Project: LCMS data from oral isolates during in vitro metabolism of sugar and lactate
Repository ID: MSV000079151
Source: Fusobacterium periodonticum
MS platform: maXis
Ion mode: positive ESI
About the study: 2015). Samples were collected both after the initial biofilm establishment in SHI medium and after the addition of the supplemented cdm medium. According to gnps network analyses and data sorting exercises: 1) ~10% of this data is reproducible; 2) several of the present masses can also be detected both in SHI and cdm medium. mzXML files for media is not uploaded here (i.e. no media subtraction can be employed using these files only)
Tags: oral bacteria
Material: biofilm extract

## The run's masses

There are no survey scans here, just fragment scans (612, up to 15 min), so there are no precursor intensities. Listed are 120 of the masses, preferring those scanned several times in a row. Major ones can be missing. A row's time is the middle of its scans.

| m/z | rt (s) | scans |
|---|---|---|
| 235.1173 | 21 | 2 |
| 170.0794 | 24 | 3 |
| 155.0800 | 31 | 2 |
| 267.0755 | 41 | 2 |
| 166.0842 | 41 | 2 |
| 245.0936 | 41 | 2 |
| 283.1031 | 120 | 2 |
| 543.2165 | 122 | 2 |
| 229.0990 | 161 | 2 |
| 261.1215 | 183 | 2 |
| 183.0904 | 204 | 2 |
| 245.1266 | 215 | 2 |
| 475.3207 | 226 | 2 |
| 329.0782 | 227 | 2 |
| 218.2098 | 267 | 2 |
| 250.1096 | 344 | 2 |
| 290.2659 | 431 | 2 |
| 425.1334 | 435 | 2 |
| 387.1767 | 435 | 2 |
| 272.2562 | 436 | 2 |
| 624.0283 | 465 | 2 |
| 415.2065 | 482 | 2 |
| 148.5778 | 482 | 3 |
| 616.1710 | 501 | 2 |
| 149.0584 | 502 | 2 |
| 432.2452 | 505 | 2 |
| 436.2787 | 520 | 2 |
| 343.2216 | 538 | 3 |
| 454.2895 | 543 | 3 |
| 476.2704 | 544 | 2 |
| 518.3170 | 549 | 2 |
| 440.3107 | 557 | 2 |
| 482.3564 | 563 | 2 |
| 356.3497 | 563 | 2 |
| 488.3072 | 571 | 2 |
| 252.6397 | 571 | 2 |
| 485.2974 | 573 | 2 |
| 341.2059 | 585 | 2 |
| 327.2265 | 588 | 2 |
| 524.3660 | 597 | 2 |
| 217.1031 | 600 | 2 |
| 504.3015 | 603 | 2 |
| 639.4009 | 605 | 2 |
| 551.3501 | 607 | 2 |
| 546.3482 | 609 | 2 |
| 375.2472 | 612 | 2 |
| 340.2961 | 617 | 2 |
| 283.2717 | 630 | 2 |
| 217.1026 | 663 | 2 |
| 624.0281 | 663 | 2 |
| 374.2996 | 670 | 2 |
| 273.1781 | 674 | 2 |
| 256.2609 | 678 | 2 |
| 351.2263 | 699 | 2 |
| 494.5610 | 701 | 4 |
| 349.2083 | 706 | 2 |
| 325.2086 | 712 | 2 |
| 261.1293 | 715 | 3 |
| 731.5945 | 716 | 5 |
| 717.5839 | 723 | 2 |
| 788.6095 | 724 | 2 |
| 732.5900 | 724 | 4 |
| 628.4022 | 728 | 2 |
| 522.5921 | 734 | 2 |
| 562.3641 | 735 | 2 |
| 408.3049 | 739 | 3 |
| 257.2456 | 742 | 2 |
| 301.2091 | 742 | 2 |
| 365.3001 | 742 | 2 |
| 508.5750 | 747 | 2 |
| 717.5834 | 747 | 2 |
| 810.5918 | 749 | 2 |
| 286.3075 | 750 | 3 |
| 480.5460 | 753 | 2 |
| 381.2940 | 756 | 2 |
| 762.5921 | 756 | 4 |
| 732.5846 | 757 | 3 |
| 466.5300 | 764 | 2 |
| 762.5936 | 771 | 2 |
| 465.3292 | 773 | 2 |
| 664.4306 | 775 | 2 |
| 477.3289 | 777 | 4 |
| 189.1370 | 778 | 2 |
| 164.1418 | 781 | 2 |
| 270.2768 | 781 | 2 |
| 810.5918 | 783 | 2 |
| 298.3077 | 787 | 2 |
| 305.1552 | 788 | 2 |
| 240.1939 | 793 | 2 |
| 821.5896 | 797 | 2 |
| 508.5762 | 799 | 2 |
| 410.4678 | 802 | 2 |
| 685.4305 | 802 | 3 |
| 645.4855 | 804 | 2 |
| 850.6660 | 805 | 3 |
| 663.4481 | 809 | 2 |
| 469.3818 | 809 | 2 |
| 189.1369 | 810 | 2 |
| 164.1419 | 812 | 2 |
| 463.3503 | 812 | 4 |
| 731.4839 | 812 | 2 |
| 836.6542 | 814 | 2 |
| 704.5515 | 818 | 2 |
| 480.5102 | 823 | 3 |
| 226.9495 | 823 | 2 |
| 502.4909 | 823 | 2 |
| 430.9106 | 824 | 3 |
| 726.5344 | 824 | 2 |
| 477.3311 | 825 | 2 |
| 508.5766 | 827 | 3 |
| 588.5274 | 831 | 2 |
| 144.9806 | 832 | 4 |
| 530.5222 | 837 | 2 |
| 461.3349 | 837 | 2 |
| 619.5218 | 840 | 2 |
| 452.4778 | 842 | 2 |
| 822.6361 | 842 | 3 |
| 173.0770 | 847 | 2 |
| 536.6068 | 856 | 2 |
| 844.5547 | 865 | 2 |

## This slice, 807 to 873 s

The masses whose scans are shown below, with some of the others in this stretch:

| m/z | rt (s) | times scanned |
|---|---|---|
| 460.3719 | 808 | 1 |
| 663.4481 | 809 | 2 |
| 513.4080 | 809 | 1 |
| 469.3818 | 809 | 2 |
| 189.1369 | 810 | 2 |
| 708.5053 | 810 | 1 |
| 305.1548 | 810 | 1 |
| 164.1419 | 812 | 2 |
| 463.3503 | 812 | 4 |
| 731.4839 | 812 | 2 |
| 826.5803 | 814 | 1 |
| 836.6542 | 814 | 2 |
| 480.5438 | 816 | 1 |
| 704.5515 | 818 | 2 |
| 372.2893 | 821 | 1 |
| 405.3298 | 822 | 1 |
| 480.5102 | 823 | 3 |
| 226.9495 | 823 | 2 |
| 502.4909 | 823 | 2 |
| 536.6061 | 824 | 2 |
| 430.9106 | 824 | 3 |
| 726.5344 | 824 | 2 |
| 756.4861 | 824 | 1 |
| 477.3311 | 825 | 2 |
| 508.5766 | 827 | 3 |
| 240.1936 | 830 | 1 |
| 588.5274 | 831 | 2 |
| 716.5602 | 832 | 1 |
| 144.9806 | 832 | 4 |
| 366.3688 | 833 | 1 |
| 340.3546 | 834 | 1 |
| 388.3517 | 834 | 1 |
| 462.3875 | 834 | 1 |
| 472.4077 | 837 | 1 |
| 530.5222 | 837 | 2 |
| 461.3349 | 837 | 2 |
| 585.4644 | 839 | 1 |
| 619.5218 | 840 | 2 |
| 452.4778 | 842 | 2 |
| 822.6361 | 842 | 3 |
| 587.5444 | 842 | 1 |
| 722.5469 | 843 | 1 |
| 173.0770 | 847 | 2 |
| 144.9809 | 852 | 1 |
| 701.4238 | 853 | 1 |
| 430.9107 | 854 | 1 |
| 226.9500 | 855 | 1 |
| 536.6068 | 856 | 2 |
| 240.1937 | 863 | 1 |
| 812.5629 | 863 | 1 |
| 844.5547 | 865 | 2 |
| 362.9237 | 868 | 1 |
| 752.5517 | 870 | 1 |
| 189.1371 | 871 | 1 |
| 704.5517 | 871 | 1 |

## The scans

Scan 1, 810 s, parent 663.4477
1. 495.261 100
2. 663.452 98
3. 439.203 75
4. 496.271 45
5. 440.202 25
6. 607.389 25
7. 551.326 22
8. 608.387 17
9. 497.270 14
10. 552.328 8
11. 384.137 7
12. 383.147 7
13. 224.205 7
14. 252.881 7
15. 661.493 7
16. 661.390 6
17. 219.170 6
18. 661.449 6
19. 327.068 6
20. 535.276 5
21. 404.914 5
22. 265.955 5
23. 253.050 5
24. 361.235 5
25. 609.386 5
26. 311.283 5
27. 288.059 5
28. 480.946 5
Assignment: Likely formula C42H63O4P ([M+H]+, ion C42H64O4P+). A better scan would help confirm this.
Chance of each structure for C42H63O4P [M+H]+:
- Tris(2,4-di-tert-butylphenyl)phosphate, CC(C)(C)c1ccc(OP(=O)(Oc2ccc(C(C)(C)C)cc2C(C)(C)C)Oc2ccc(C(C)(C)C)cc2C(C)(C)C)c(C(C)(C)C)c1 17%
- CC(C)(C)c1cc(OP(=O)(Oc2ccc(C(C)(C)C)cc2C(C)(C)C)Oc2ccc(C(C)(C)C)cc2C(C)(C)C)cc(C(C)(C)C)c1 4%
- something else 79%
Assigned peaks:
- 439.203 = C26H32O4P+
- 495.261 = C30H40O4P+
- 551.326 = C34H48O4P+
- 607.389 = C38H56O4P+ loss of C4H8
- 663.452 = precursor

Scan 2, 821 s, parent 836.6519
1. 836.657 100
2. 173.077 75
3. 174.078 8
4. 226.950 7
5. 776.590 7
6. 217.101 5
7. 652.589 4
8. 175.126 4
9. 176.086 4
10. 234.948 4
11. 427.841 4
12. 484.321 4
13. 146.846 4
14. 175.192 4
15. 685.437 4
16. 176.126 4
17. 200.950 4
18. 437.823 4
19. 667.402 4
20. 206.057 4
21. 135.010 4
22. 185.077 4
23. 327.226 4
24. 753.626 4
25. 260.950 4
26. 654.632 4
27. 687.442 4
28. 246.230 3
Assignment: Tentatively the lipid HexCer 41:1;O3 (C47H91NO9, [M+Na]+). Another ion of the same compound would help confirm this.
Assigned peaks:
- 173.077 = C6H14NaO4+
- 176.126 = C8H18NO3+
- 185.077 = C7H14NaO4+
- 217.101 = C17H13+
- 654.632 = C41H84NO4+
- 836.657 = precursor

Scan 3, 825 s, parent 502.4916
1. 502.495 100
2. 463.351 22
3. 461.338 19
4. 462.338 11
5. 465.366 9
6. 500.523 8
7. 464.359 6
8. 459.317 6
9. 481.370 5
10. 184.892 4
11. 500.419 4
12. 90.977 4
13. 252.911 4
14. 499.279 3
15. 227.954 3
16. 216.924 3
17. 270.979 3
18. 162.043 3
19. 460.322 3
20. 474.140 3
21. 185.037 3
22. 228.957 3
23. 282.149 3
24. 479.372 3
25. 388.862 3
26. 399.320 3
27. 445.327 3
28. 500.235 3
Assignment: Best ion formula, uncertain: C32H65NNaO+. Another ion of the same compound would help confirm this.

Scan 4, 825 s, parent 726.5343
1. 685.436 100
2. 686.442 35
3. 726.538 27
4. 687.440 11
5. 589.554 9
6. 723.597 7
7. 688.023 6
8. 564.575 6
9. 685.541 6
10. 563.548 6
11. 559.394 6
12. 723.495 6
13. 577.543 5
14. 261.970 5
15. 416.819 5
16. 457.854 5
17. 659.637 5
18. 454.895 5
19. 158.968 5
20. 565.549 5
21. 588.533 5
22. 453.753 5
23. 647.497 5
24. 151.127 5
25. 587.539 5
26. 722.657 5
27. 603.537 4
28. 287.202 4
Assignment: Best ion formula, uncertain: C39H78NNaO7P+. Another ion of the same compound would help confirm this. Some main peaks are unassigned, so the spectrum may be mixed.

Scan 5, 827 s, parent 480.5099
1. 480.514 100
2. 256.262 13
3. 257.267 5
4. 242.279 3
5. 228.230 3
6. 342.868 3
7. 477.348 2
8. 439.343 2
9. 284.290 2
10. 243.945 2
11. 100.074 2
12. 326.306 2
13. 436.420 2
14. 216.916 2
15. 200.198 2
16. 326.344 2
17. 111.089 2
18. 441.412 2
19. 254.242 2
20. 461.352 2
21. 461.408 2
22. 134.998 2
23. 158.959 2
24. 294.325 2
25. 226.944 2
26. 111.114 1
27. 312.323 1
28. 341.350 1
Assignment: Best ion formula, uncertain: C32H66NO+. A better scan would help confirm this.

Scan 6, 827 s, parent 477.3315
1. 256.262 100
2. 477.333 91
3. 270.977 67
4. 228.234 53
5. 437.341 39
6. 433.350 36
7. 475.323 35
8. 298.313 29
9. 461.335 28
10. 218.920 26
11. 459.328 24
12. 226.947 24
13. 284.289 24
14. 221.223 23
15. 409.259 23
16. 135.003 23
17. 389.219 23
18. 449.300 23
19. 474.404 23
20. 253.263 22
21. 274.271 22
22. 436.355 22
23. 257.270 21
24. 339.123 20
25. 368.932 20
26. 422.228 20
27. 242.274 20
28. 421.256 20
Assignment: Neutral losses: C2H4 to 449.300. Formula: undetermined. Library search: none.

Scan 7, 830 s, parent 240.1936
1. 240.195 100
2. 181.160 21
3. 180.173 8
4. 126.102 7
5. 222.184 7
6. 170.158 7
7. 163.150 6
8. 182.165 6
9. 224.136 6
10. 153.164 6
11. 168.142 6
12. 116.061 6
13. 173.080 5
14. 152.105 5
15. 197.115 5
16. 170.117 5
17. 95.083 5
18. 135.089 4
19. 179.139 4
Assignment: Neutral losses: H2O to 222.184. By mass alone: 153.164 C11H21+. Formula: undetermined. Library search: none.

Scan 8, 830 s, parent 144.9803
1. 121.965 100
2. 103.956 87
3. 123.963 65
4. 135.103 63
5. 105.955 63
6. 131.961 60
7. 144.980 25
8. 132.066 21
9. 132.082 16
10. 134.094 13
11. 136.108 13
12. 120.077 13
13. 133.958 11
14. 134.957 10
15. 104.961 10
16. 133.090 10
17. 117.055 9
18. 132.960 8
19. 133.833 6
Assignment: Likely inorganic or metal-containing ion.

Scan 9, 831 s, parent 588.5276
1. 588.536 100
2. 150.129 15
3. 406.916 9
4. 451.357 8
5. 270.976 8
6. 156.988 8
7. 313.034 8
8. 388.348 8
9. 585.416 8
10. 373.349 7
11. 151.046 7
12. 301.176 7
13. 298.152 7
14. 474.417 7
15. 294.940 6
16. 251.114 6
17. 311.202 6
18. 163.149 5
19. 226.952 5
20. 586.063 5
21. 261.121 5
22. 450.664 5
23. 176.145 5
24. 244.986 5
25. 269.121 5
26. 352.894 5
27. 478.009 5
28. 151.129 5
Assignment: Best ion formula, uncertain: C36H71NNaO3+. Another ion of the same compound would help confirm this.

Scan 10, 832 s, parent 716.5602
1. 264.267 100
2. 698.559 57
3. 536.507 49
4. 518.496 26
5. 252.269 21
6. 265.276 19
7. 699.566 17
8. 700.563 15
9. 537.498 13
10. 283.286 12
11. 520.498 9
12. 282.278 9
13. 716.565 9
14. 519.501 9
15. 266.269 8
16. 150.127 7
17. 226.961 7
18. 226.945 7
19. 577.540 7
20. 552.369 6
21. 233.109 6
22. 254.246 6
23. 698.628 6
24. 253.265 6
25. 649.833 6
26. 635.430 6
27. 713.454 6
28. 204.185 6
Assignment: Tentatively the lipid PC O-32:2 (C40H78NO7P, [M+H]+).
Assigned peaks:
- 150.127 = C10H16N+
- 252.269 = C17H34N+
- 254.246 = C16H32NO+
- 264.267 = C18H34N+
- 282.278 = C18H36NO+
- 537.498 = C38H65O+
- 716.565 = precursor

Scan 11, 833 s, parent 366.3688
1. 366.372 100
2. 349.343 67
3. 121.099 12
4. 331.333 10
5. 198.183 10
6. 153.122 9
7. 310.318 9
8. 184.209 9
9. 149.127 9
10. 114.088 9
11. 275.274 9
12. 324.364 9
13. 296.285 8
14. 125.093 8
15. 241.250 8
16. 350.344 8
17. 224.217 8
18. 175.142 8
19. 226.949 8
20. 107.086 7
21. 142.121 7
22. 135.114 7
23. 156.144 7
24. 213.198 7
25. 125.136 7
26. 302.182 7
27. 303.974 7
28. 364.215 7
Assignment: By mass alone: 107.086 C8H11+. Formula: undetermined. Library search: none.

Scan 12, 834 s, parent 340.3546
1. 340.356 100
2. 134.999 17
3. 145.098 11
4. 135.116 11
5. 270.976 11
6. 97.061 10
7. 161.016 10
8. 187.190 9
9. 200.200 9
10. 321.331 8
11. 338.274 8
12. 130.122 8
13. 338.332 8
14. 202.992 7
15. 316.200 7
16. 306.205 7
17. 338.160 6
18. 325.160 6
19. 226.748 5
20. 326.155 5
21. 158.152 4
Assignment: Best ion formula, uncertain: C22H46NO+. A better scan would help confirm this.

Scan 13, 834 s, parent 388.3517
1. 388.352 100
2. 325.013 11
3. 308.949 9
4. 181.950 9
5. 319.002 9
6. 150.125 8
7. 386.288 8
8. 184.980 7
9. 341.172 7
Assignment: Best ion formula, uncertain: C24H47NNaO+. Another ion of the same compound would help confirm this.

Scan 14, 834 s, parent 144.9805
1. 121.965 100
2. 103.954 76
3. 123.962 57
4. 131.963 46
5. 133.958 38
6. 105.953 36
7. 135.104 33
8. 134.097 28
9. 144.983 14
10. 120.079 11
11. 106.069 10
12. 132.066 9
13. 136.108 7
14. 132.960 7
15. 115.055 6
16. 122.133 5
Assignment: Likely inorganic or metal-containing ion.

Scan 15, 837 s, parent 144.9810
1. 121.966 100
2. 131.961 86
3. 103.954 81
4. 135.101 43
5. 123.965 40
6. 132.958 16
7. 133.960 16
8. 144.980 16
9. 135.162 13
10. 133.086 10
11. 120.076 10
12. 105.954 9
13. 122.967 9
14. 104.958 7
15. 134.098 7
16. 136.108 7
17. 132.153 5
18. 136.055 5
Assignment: Likely inorganic or metal-containing ion.

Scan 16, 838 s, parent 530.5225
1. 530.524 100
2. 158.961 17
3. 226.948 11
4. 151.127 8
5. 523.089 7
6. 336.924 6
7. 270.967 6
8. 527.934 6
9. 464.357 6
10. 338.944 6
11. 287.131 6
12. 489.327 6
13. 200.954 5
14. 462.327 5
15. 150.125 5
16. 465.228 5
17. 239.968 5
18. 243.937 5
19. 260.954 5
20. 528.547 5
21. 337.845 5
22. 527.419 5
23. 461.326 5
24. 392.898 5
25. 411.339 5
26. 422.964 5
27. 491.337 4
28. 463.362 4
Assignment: Best ion formula, uncertain: C34H69NNaO+. Another ion of the same compound would help confirm this.

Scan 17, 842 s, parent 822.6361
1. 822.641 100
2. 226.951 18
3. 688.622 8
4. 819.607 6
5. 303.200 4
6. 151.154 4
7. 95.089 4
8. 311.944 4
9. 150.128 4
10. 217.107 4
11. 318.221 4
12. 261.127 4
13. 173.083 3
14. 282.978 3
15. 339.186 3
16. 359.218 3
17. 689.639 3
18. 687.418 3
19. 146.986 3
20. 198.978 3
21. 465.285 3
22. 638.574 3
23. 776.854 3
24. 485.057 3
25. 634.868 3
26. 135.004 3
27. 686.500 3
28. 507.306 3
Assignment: Best ion formula, uncertain: C46H89NNaO9+. Another ion of the same compound would help confirm this.

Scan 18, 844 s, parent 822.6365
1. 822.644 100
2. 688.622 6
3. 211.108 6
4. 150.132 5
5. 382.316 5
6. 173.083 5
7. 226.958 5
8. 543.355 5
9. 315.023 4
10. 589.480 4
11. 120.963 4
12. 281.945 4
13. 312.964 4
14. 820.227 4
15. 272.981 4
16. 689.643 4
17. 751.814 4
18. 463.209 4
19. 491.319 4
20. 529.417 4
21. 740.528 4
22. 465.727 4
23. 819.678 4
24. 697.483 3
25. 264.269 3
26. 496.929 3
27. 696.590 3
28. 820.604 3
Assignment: Best ion formula, uncertain: C46H89NNaO9+. Another ion of the same compound would help confirm this.

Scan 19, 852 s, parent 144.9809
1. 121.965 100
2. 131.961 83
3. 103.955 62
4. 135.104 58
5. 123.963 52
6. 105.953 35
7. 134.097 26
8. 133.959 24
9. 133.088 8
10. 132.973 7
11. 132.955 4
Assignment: Likely inorganic or metal-containing ion.

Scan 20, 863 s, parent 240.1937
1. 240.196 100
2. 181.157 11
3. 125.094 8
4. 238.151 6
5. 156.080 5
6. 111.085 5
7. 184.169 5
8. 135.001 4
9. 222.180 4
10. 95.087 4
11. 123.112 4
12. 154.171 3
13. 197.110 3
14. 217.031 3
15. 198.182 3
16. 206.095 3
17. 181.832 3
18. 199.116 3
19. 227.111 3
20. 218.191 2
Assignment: Best ion formula, uncertain: C14H26NO2+. A better scan would help confirm this.

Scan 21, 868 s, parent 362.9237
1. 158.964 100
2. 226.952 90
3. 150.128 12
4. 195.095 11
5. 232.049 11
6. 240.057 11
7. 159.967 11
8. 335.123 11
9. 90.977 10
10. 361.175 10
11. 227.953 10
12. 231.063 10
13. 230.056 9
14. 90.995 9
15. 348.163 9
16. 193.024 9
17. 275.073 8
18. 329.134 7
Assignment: Likely salt cluster ion.

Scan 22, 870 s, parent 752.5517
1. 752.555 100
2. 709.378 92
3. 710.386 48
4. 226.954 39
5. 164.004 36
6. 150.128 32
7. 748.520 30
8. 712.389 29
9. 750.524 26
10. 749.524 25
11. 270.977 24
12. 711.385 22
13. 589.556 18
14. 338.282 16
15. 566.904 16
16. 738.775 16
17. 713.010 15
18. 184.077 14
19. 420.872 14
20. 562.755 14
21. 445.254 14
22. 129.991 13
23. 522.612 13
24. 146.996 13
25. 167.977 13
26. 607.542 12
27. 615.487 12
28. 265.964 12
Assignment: Best ion formula, uncertain: C41H80NNaO7P+. Another ion of the same compound would help confirm this. Some main peaks are unassigned, so the spectrum may be mixed.

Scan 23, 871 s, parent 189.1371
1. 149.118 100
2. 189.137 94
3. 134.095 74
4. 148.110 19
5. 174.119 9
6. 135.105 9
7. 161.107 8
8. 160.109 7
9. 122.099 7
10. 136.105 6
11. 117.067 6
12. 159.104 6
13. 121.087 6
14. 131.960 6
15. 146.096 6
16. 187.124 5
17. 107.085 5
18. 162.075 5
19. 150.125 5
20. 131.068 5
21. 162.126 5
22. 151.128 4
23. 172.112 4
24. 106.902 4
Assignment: Best ion formula, uncertain: C12H17N2+. A better scan would help confirm this.
Assigned peaks:
- 107.085 = C8H11+ loss of C4H6N2
- 134.095 = C9H12N+ loss of C3H5N
- 146.096 = C10H12N+ loss of C2H5N
- 148.110 = C10H14N+ loss of C2H3N
- 161.107 = C10H13N2+ loss of C2H4
- 162.126 = C11H16N+ loss of HCN
- 172.112 = C12H14N+ loss of NH3
- 189.137 = precursor

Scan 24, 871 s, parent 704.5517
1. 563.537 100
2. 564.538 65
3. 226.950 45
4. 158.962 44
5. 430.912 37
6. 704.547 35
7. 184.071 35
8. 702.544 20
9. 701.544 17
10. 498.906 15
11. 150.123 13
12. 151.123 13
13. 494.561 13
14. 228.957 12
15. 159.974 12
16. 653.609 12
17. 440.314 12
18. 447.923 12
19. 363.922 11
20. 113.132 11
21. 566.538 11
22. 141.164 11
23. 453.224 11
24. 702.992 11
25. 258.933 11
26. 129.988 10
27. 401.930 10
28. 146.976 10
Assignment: By mass alone: 151.123 C9H15N2+, 141.164 C10H21+, 113.132 C8H17+. Formula: undetermined. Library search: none.

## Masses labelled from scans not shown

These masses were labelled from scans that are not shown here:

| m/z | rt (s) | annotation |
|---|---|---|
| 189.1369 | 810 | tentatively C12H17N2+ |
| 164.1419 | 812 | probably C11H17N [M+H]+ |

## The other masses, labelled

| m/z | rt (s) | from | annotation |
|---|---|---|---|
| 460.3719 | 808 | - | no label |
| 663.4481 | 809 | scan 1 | probably C42H63O4P [M+H]+ |
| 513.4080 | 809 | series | likely an ethoxylated polymer, one of a series 44.026 Da apart in neutral mass |
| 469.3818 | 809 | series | likely an ethoxylated polymer, one of a series 44.026 Da apart in neutral mass |
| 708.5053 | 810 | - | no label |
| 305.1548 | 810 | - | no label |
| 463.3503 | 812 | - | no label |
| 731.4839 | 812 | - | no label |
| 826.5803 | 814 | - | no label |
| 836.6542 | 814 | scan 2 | tentatively HexCer 41:1;O3, C47H91NO9 [M+Na]+ |
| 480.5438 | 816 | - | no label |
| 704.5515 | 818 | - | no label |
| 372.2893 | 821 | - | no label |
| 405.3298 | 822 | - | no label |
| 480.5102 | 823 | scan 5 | tentatively C32H66NO+ |
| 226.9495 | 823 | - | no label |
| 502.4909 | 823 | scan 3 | tentatively C32H65NNaO+ |
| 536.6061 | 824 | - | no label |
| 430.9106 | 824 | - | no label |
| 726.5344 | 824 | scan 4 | tentatively C39H78NNaO7P+ (the spectrum may be mixed) |
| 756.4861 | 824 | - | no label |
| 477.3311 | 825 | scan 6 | no label |
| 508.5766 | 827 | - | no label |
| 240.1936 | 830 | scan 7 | no label |
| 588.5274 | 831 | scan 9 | tentatively C36H71NNaO3+ |
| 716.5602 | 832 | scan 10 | tentatively PC O-32:2, C40H78NO7P [M+H]+ |
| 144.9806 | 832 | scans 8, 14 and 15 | probably an inorganic or metal-containing ion |
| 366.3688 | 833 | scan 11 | no label |
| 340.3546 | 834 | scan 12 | tentatively C22H46NO+ |
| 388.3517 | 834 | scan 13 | tentatively C24H47NNaO+ |
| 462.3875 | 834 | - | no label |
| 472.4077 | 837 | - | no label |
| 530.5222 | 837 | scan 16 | tentatively C34H69NNaO+ |
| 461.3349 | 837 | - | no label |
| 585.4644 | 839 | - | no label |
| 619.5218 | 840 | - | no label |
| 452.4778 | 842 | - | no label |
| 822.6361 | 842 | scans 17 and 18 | tentatively C46H89NNaO9+ |
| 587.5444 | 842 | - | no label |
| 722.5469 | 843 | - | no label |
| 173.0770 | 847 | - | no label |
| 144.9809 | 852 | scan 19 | probably an inorganic or metal-containing ion |
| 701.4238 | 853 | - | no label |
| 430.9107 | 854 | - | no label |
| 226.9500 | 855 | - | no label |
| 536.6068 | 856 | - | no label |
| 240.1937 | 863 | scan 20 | tentatively C14H26NO2+ |
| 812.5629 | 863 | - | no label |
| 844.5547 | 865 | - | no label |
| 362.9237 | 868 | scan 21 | probably a salt cluster ion |
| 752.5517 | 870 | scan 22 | tentatively C41H80NNaO7P+ (the spectrum may be mixed) |
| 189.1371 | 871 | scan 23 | tentatively C12H17N2+ |
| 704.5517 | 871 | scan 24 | no label |